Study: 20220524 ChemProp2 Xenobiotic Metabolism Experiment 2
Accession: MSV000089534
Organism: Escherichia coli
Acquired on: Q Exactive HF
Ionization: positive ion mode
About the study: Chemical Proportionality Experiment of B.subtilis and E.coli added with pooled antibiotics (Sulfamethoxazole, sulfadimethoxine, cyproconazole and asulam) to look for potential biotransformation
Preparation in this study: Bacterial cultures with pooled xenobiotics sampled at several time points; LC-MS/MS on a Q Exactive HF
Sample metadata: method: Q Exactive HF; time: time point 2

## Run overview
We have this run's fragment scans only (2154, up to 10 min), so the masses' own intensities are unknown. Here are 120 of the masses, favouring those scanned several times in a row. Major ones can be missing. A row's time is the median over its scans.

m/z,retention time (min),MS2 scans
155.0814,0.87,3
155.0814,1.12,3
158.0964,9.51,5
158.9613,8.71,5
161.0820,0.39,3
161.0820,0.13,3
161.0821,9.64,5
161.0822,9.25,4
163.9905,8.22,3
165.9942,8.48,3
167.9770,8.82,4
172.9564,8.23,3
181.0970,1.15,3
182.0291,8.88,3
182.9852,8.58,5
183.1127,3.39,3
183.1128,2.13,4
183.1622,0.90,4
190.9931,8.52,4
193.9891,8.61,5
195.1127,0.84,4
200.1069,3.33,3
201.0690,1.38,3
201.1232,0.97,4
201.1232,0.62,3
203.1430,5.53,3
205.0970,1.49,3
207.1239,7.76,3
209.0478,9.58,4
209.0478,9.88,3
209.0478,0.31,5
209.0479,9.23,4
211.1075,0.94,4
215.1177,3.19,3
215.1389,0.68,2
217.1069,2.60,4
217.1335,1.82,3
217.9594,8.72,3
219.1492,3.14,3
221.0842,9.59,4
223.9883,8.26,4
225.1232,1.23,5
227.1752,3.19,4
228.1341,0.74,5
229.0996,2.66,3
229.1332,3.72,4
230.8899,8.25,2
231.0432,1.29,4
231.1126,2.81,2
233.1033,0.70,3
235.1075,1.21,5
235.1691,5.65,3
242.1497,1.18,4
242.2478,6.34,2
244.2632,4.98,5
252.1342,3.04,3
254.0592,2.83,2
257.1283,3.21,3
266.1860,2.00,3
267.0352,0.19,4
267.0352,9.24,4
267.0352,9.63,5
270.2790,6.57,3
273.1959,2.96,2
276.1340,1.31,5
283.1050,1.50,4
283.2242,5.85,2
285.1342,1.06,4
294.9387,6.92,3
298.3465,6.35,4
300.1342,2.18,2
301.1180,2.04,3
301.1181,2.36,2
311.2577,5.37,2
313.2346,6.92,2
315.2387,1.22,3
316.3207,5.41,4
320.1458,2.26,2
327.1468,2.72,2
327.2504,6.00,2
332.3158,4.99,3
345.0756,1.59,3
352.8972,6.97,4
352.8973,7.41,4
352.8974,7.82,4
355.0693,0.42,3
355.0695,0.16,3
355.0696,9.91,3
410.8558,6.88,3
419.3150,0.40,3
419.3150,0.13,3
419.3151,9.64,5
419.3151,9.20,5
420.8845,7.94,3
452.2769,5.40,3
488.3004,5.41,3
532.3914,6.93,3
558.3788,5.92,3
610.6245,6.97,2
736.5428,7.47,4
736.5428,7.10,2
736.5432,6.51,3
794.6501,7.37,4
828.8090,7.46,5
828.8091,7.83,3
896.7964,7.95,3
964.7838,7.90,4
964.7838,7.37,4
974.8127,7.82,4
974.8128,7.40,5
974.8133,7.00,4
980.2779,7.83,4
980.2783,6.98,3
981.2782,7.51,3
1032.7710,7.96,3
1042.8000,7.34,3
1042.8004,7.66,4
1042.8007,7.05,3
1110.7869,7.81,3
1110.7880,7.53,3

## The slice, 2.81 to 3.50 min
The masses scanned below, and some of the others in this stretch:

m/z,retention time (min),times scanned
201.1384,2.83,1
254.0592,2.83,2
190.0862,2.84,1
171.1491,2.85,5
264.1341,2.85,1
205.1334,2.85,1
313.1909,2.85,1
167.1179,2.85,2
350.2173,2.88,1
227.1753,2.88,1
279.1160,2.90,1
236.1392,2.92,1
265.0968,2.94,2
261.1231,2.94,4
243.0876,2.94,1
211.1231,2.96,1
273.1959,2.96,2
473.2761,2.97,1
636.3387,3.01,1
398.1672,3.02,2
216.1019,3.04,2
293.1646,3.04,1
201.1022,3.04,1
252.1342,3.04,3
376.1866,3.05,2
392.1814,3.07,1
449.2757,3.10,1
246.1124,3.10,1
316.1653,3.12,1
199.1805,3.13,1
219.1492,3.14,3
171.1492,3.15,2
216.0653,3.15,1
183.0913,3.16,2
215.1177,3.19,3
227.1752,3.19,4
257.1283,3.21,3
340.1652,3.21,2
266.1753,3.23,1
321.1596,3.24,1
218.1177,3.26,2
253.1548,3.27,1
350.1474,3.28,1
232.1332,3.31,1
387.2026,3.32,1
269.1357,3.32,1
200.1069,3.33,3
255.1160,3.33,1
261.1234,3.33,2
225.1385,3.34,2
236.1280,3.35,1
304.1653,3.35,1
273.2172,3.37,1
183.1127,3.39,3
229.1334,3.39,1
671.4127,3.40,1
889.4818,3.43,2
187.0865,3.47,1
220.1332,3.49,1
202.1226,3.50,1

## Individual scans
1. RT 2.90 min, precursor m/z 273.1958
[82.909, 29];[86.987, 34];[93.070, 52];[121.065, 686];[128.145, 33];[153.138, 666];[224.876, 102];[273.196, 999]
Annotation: The ion is C17H25N2O+. (p = 0.99).
Fragment ions: 93.070 C7H9+; 121.065 C8H9O+; 153.138 C9H17N2+; 273.196 precursor

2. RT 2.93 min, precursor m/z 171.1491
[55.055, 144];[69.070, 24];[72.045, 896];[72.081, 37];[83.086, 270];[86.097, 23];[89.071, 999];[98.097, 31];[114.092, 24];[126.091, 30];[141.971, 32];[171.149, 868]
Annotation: Ion C9H19N2O+, likely [M+H]+ of C9H18N2O; structure open. (p = 0.94).
Structure candidates for C9H18N2O [M+H]+, most likely first: 0.38 3-Cyclohexyl-1,1-dimethylurea, CN(C)C(=O)NC1CCCCC1; 0.62 not listed
Fragment ions: 55.055 C4H7+; 72.045 C3H6NO+ (loss of C6H13N); 83.086 C6H11+ (loss of C3H8N2O); 89.071 C3H9N2O+ (loss of C6H10); 171.149 precursor

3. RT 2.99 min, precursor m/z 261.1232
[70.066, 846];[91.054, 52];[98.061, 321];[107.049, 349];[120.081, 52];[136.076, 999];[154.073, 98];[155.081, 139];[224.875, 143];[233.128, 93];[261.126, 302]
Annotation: C14H16N2O3, seen as [M+H]+. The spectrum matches cyclo(tyrosyl-prolyl), O=C1C(Cc2ccc(O)cc2)N=C(O)C2CCCN12 (MSI level 2). Compound class: Organic acids and derivatives / Carboxylic acids and derivatives.
Fragment ions: 70.066 C4H8N+ pyrrolinium (proline/pyrrolidine immonium); 98.061 C5H8NO+; 107.049 C7H7O+ hydroxybenzyl; 136.076 C8H10NO+ tyrosine immonium; 155.081 C7H11N2O2+ (piece *C1N=C(O)C2CCCN2C1=O); 233.128 C13H17N2O2+ (loss of CO); 261.126 precursor

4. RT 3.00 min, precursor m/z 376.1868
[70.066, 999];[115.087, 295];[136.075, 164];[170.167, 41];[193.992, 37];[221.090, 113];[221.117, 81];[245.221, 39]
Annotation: Ion C19H26N3O5+, likely [M+H]+ of C19H25N3O5; structure open. (p = 0.96). Class: Carboxylic acids and derivatives.
Structure candidates for C19H25N3O5 [M+H]+, most likely first: 0.14 CC(C)C(=O)C(=O)NC(Cc1ccc(O)cc1)C(=O)N1CCCC1C(N)=O (in silico); 0.86 not listed
Fragment ions: 70.066 C4H8N+; 115.087 C5H11N2O+; 136.075 C8H10NO+; 221.117 C13H17O3+

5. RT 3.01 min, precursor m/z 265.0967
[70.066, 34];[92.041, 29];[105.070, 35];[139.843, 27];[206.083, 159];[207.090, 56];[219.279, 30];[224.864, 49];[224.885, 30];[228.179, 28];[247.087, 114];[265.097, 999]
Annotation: Ion C16H13N2O2+, likely [M+H]+ of C16H12N2O2; structure open. (p = 0.96).
Structure candidates for C16H12N2O2 [M+H]+, most likely first: 0.49 Perlolyrine, OCc1ccc(-c2nccc3c2[nH]c2ccccc23)o1; 0.06 OCc1ccc(-c2nccc3[nH]c4ccccc4c23)o1; 0.45 not listed
Fragment ions: 105.070 C8H9+; 206.083 C14H10N2+•; 247.087 C16H11N2O+ (loss of H2O); 265.097 precursor

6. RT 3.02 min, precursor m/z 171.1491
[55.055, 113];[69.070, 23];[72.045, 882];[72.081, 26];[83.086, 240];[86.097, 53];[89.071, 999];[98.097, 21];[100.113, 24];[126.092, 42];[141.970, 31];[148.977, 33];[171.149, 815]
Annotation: Ion C9H19N2O+, likely [M+H]+ of C9H18N2O; structure open. (p = 0.94).
Structure candidates for C9H18N2O [M+H]+, most likely first: 0.38 3-Cyclohexyl-1,1-dimethylurea, CN(C)C(=O)NC1CCCCC1; 0.62 not listed
Fragment ions: 55.055 C4H7+; 72.045 C3H6NO+ (loss of C6H13N); 83.086 C6H11+ (loss of C3H8N2O); 86.097 C5H12N+ (loss of C4H7NO); 89.071 C3H9N2O+ (loss of C6H10); 126.092 C7H12NO+ (loss of C2H7N); 171.149 precursor

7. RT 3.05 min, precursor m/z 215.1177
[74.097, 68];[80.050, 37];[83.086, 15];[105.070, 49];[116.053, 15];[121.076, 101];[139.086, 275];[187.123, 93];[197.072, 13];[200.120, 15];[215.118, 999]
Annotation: The ion is C13H15N2O+. (p = 1.00).
Fragment ions: 80.050 C5H6N+; 83.086 C6H11+; 105.070 C8H9+; 121.076 C7H9N2+ (loss of C6H6O); 139.086 C7H11N2O+ (loss of C6H4); 187.123 C12H15N2+ (loss of CO); 215.118 precursor

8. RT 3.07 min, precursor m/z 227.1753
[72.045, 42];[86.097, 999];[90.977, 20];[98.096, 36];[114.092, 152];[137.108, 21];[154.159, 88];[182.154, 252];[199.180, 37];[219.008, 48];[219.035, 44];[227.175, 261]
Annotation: The ion is C12H23N2O2+. (p = 1.00). Class: Carboxylic acids and derivatives.
Fragment ions: 72.045 C3H6NO+; 86.097 C5H12N+; 114.092 C6H12NO+; 154.159 C10H20N+ (loss of C2H3NO2); 182.154 C11H20NO+ (loss of CH3NO); 227.175 precursor

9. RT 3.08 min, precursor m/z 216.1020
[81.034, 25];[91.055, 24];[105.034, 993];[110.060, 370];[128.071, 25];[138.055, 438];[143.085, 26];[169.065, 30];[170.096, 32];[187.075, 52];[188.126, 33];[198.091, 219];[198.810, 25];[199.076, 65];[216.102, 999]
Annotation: Ion C13H14NO2+, likely [M+H]+ of C13H13NO2; structure open. (p = 0.96).
Structure candidates for C13H13NO2 [M+H]+, most likely first: 0.50 5-phenacyl-2,3-dihydro-1H-pyridin-6-one, O=C1NCCC=C1CC(=O)c1ccccc1; 0.06 3-benzoyl-1-ethenylpyrrolidin-2-one, C=CN1CCC(C(=O)c2ccccc2)C1=O; 0.44 not listed
Fragment ions: 105.034 C7H5O+; 110.060 C6H8NO+; 138.055 C7H8NO2+ (loss of C6H6); 187.075 C12H11O2+ (loss of CH3N); 198.091 C13H12NO+ (loss of H2O); 199.076 C13H11O2+ (loss of NH3); 216.102 precursor

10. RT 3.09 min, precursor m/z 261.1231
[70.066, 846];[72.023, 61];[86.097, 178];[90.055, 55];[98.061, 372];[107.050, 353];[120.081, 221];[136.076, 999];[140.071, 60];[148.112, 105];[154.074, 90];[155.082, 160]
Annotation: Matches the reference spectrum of cyclo(tyrosyl-prolyl). Formula C14H16N2O3, ion [M+H]+, structure O=C1C(Cc2ccc(O)cc2)N=C(O)C2CCCN12. (Carboxylic acids and derivatives).
Fragment ions: 70.066 C4H8N+ pyrrolinium (proline/pyrrolidine immonium); 98.061 C5H8NO+; 107.050 C7H7O+ hydroxybenzyl; 136.076 C8H10NO+ tyrosine immonium; 155.082 C7H11N2O2+ (piece *C1N=C(O)C2CCCN2C1=O)

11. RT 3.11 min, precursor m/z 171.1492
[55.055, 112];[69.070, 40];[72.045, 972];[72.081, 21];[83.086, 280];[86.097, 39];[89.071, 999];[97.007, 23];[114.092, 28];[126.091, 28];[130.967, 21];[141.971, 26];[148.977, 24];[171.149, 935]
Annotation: Ion C9H19N2O+, likely [M+H]+ of C9H18N2O; structure open. (p = 0.94).
Structure candidates for C9H18N2O [M+H]+, most likely first: 0.38 3-Cyclohexyl-1,1-dimethylurea, CN(C)C(=O)NC1CCCCC1; 0.62 not listed
Fragment ions: 55.055 C4H7+; 72.045 C3H6NO+ (loss of C6H13N); 83.086 C6H11+ (loss of C3H8N2O); 89.071 C3H9N2O+ (loss of C6H10); 171.149 precursor

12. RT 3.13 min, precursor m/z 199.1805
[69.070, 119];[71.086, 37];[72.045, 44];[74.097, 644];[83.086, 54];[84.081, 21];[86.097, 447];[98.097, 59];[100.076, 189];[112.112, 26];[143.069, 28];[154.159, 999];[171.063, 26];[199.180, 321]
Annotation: The ion is C11H23N2O+. Possibly formed in the source. (p = 0.98).
Fragment ions: 69.070 C5H9+; 72.045 C3H6NO+; 74.097 C4H12N+; 83.086 C6H11+; 86.097 C5H12N+; 98.097 C6H12N+; 100.076 C5H10NO+ (loss of C6H13N); 154.159 C10H20N+ (loss of CH3NO); 199.180 precursor

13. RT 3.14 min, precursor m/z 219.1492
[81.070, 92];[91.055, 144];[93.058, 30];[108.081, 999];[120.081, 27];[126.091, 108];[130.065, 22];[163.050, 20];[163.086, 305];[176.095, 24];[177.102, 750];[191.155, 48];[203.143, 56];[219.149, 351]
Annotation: The ion is C13H19N2O+. (p = 0.96).
Fragment ions: 81.070 C6H9+; 91.055 C7H7+; 108.081 C7H10N+; 126.091 C7H12NO+ (loss of C6H7N); 163.086 C9H11N2O+ (loss of C4H8); 177.102 C10H13N2O+ (loss of C3H6); 191.155 C12H19N2+ (loss of CO); 219.149 precursor

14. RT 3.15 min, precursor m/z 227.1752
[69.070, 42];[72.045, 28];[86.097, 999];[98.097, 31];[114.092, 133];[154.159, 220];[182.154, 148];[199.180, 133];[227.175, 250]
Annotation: The ion is C12H23N2O2+. (p = 1.00). Class: Carboxylic acids and derivatives.
Fragment ions: 69.070 C5H9+; 86.097 C5H12N+; 114.092 C6H12NO+; 154.159 C10H20N+ (loss of C2H3NO2); 182.154 C11H20NO+ (loss of CH3NO); 199.180 C11H23N2O+ (loss of CO); 227.175 precursor

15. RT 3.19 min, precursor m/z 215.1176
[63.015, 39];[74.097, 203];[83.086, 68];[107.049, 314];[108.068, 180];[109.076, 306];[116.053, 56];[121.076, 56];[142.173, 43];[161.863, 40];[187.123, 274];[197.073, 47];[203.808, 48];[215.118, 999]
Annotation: Ion C13H15N2O+, likely [M+H]+ of C13H14N2O; structure open. (p = 0.92).
Structure candidates for C13H14N2O [M+H]+, most likely first: 0.21 2-[(4-aminoanilino)methyl]phenol, Nc1ccc(NCc2ccccc2O)cc1; 0.04 4-[(4-aminoanilino)methyl]phenol, Nc1ccc(NCc2ccc(O)cc2)cc1; 0.75 not listed
Fragment ions: 83.086 C6H11+; 107.049 C7H7O+; 108.068 C6H8N2+•; 109.076 C6H9N2+; 121.076 C7H9N2+ (loss of C6H6O); 187.123 C12H15N2+ (loss of CO); 215.118 precursor

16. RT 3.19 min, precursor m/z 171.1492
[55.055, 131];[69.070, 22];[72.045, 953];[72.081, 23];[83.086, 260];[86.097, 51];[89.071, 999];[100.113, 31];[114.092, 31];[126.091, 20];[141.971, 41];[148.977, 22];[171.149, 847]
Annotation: Ion C9H19N2O+, likely [M+H]+ of C9H18N2O; structure open. (p = 0.94).
Structure candidates for C9H18N2O [M+H]+, most likely first: 0.38 3-Cyclohexyl-1,1-dimethylurea, CN(C)C(=O)NC1CCCCC1; 0.62 not listed
Fragment ions: 55.055 C4H7+; 72.045 C3H6NO+ (loss of C6H13N); 83.086 C6H11+ (loss of C3H8N2O); 86.097 C5H12N+ (loss of C4H7NO); 89.071 C3H9N2O+ (loss of C6H10); 171.149 precursor

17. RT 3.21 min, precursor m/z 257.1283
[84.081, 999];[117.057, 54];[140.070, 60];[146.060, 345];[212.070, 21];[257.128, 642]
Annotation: The ion is C15H17N2O2+. (p = 0.99).
Fragment ions: 84.081 C5H10N+; 140.070 C7H10NO2+; 146.060 C9H8NO+; 257.128 precursor

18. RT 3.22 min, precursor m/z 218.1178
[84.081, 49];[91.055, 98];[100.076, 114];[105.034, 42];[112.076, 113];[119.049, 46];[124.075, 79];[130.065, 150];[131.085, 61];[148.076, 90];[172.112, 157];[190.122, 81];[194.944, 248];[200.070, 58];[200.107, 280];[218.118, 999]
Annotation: Ion C13H16NO2+, likely [M+H]+ of C13H15NO2; structure open. (p = 0.91).
Structure candidates for C13H15NO2 [M+H]+, most likely first: 0.49 1-phenacylpiperidin-2-one, O=C(CN1CCCCC1=O)c1ccccc1; 0.04 O=C1CCCCN1C=Cc1ccccc1O (in silico); 0.47 not listed
Fragment ions: 84.081 C5H10N+; 91.055 C7H7+; 100.076 C5H10NO+; 105.034 C7H5O+; 112.076 C6H10NO+; 119.049 C8H7O+ (loss of C5H9NO); 124.075 C7H10NO+ (loss of C6H6O); 130.065 C9H8N+ (loss of C4H8O2); 131.085 C10H11+ (loss of C3H5NO2); 148.076 C9H10NO+ (loss of C4H6O); 172.112 C12H14N+ (loss of CH2O2); 190.122 C12H16NO+ (loss of CO); 200.107 C13H14NO+ (loss of H2O); 218.118 precursor

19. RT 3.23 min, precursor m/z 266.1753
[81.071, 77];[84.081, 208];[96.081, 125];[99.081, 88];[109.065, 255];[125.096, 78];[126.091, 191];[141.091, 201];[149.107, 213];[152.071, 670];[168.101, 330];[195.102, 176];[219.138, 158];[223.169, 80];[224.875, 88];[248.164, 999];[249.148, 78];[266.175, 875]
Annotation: Ion C15H24NO3+, likely [M+H]+ of C15H23NO3; structure open. (p = 0.94).
Fragment ions: 81.071 C6H9+; 84.081 C5H10N+; 96.081 C6H10N+; 99.081 C6H11O+; 109.065 C7H9O+; 125.096 C8H13O+; 126.091 C7H12NO+; 141.091 C8H13O2+; 152.071 C8H10NO2+; 168.101 C9H14NO2+ (loss of C6H10O); 195.102 C11H15O3+ (loss of C4H9N); 219.138 C14H19O2+ (loss of CH5NO); 223.169 C14H23O2+ (loss of HNCO); 248.164 C15H22NO2+ (loss of H2O); 249.148 C15H21O3+ (loss of NH3); 266.175 precursor

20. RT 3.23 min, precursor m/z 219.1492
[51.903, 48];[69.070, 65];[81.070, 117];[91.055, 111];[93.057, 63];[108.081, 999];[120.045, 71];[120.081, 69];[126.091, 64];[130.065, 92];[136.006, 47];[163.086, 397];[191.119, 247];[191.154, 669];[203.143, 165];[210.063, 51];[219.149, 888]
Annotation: The ion is C13H19N2O+. (p = 0.99).
Fragment ions: 69.070 C5H9+; 81.070 C6H9+; 91.055 C7H7+; 108.081 C7H10N+; 120.045 C7H6NO+ (loss of C6H13N); 120.081 C8H10N+ (loss of C5H9NO); 126.091 C7H12NO+ (loss of C6H7N); 130.065 C9H8N+ (loss of C4H11NO); 163.086 C9H11N2O+ (loss of C4H8); 191.119 C11H15N2O+ (loss of C2H4); 191.154 C12H19N2+ (loss of CO); 219.149 precursor

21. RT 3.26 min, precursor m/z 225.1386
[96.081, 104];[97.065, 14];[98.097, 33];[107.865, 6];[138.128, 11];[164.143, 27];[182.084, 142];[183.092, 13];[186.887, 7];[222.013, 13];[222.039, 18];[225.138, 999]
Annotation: Ion C15H17N2+, likely [M+H]+ of C15H16N2; structure open. (p = 0.98).
Structure candidates for C15H16N2 [M+H]+, most likely first: 0.34 1-(2-methylpropyl)-9H-pyrido[3,4-b]indole, CC(C)Cc1nccc2c1[nH]c1ccccc12; 0.23 1-butyl-9H-pyrido[3,4-b]indole, CCCCc1nccc2c1[nH]c1ccccc12; 0.13 Marinoquinoline B, CC(C)Cc1nc2ccccc2c2cc[nH]c12; 0.30 not listed
Fragment ions: 96.081 C6H10N+; 98.097 C6H12N+; 182.084 C12H10N2+•; 183.092 C12H11N2+ (loss of C3H6); 225.138 precursor

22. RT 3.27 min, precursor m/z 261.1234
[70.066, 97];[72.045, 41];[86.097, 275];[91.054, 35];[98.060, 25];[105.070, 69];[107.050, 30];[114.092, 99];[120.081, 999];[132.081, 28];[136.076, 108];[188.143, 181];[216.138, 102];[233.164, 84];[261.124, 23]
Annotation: The ion is C14H17N2O3+. (p = 0.99). Class: Carboxylic acids and derivatives.
Fragment ions: 70.066 C4H8N+; 72.045 C3H6NO+; 86.097 C5H12N+; 105.070 C8H9+; 114.092 C6H12NO+; 120.081 C8H10N+; 136.076 C8H10NO+; 261.124 precursor

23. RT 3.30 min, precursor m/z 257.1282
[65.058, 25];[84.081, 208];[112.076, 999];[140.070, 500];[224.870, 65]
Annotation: The ion is C15H17N2O2+. (p = 1.00).
Fragment ions: 84.081 C5H10N+; 112.076 C6H10NO+; 140.070 C7H10NO2+

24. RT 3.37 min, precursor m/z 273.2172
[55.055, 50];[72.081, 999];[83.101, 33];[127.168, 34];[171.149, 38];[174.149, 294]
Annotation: Ion C14H29N2O3+, likely [M+H]+ of C14H28N2O3; structure open. (p = 0.99). Class: Carboxylic acids and derivatives.
Structure candidates for C14H28N2O3 [M+H]+, most likely first: 0.15 CCCCOC(=O)C(NC(=O)C(N)C(C)C)C(C)C (in silico); 0.03 CC(C)COC(=O)C(NC(=O)C(N)C(C)C)C(C)C (in silico); 0.82 not listed
Fragment ions: 55.055 C4H7+; 72.081 C4H10N+; 174.149 C9H20NO2+ (loss of C5H9NO)

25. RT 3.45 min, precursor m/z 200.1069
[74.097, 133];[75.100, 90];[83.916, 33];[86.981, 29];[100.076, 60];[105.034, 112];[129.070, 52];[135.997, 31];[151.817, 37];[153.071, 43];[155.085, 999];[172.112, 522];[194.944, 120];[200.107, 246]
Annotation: This mass peaks at the same time as that of scan 18, and the two masses fit one molecule, C13H15NO2, as [M+H]+ there and [M+H-H2O]+ here. So this ion is probably C13H14NO+.
Fragment ions: 100.076 C5H10NO+; 105.034 C7H5O+ (loss of C6H9N); 129.070 C10H9+ (loss of C3H5NO); 153.071 C12H9+ (loss of CH5NO); 155.085 C12H11+ (loss of CH3NO); 172.112 C12H14N+ (loss of CO); 200.107 precursor

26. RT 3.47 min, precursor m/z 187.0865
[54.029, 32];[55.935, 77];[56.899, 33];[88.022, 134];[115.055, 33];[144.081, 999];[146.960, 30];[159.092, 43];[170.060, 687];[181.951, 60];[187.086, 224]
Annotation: Ion C11H11N2O+, likely [M+H]+ of C11H10N2O; structure open. (p = 0.92).
Structure candidates for C11H10N2O [M+H]+, most likely first: 0.22 3,9-dihydro-2H-pyrido[3,4-b]indol-1-ol, OC1=c2[nH]c3ccccc3c2=CCN1; 0.03 1,2,4,9-tetrahydropyrido[3,4-b]indol-3-one, O=C1Cc2c([nH]c3ccccc23)CN1; 0.75 not listed
Fragment ions: 144.081 C10H10N+ (loss of HNCO); 159.092 C10H11N2+ (loss of CO); 170.060 C11H8NO+ (loss of NH3); 187.086 precursor

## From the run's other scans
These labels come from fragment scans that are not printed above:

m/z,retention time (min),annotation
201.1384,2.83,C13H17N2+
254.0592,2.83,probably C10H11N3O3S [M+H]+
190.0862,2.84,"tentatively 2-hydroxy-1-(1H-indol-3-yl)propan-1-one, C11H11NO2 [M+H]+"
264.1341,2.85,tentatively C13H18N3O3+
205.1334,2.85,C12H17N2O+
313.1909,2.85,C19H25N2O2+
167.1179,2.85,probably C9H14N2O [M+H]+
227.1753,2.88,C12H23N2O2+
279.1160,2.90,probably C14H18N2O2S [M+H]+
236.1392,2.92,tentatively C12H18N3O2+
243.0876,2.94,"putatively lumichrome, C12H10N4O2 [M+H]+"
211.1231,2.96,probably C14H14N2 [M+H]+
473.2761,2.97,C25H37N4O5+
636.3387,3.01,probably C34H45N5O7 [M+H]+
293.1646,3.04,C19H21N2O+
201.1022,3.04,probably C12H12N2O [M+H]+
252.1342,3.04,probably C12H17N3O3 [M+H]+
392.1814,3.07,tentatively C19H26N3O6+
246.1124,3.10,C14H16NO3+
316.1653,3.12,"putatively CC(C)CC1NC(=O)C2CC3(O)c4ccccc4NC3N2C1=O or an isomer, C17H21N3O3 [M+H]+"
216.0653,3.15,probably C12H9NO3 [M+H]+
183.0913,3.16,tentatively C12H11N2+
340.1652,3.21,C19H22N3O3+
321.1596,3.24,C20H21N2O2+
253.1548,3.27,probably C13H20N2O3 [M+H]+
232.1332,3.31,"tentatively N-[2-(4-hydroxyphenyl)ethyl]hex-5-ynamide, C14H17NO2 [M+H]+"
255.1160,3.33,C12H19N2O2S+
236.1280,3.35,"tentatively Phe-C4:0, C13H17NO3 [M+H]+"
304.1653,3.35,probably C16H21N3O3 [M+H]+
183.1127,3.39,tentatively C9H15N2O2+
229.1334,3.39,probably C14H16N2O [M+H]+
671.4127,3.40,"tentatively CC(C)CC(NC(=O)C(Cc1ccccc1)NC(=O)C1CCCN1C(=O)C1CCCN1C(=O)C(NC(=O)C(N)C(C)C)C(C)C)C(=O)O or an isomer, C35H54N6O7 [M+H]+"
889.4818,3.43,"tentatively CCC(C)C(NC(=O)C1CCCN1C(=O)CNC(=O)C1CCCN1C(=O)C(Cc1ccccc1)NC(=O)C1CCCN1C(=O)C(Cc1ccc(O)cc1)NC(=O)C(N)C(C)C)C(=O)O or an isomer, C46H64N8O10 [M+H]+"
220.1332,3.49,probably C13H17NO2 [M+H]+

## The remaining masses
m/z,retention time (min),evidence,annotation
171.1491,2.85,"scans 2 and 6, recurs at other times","probably C9H18N2O [M+H]+ (perhaps background, or a peak's tail)"
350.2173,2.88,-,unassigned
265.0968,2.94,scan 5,probably C16H12N2O2 [M+H]+
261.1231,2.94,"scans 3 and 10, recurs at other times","putatively cyclo(tyrosyl-prolyl), C14H16N2O3 [M+H]+ (perhaps background, or a peak's tail)"
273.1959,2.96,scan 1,C17H25N2O+
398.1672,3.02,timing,probably [M+Na]+ of the molecule that gives 376.1866 (C19H25N3O5)
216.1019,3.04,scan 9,probably C13H13NO2 [M+H]+
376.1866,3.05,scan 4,probably C19H25N3O5 [M+H]+
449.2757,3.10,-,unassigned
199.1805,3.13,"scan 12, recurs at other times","C11H23N2O+ (perhaps background, or a peak's tail)"
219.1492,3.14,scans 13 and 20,C13H19N2O+
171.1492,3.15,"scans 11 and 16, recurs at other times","probably C9H18N2O [M+H]+ (perhaps background, or a peak's tail)"
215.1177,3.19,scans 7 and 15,probably C13H14N2O [M+H]+
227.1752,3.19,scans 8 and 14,C12H23N2O2+
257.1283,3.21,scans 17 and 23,C15H17N2O2+
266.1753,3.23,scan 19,probably C15H23NO3 [M+H]+
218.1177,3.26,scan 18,probably C13H15NO2 [M+H]+
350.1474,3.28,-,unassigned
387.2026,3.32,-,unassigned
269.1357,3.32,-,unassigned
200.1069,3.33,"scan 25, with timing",probably [M+H-H2O]+ of the molecule that gives 218.1177 (C13H15NO2)
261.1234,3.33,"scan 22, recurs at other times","C14H17N2O3+ (perhaps background, or a peak's tail)"
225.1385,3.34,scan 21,probably C15H16N2 [M+H]+
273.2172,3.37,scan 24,probably C14H28N2O3 [M+H]+
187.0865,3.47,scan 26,probably C11H10N2O [M+H]+
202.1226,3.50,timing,probably [M+H-H2O]+ of the molecule that gives 220.1332 (C13H17NO2)

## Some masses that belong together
- At 3.05 min, 2 masses probably come from one molecule, C19H25N3O5: 376.1866 [M+H]+ and 398.1672 [M+Na]+.
- At 3.26 min, 2 masses probably come from one molecule, C13H15NO2: 218.1177 [M+H]+ and 200.1069 [M+H-H2O]+.
- At 3.49 min, 2 masses probably come from one molecule, C13H17NO2: 220.1332 [M+H]+ and 202.1226 [M+H-H2O]+.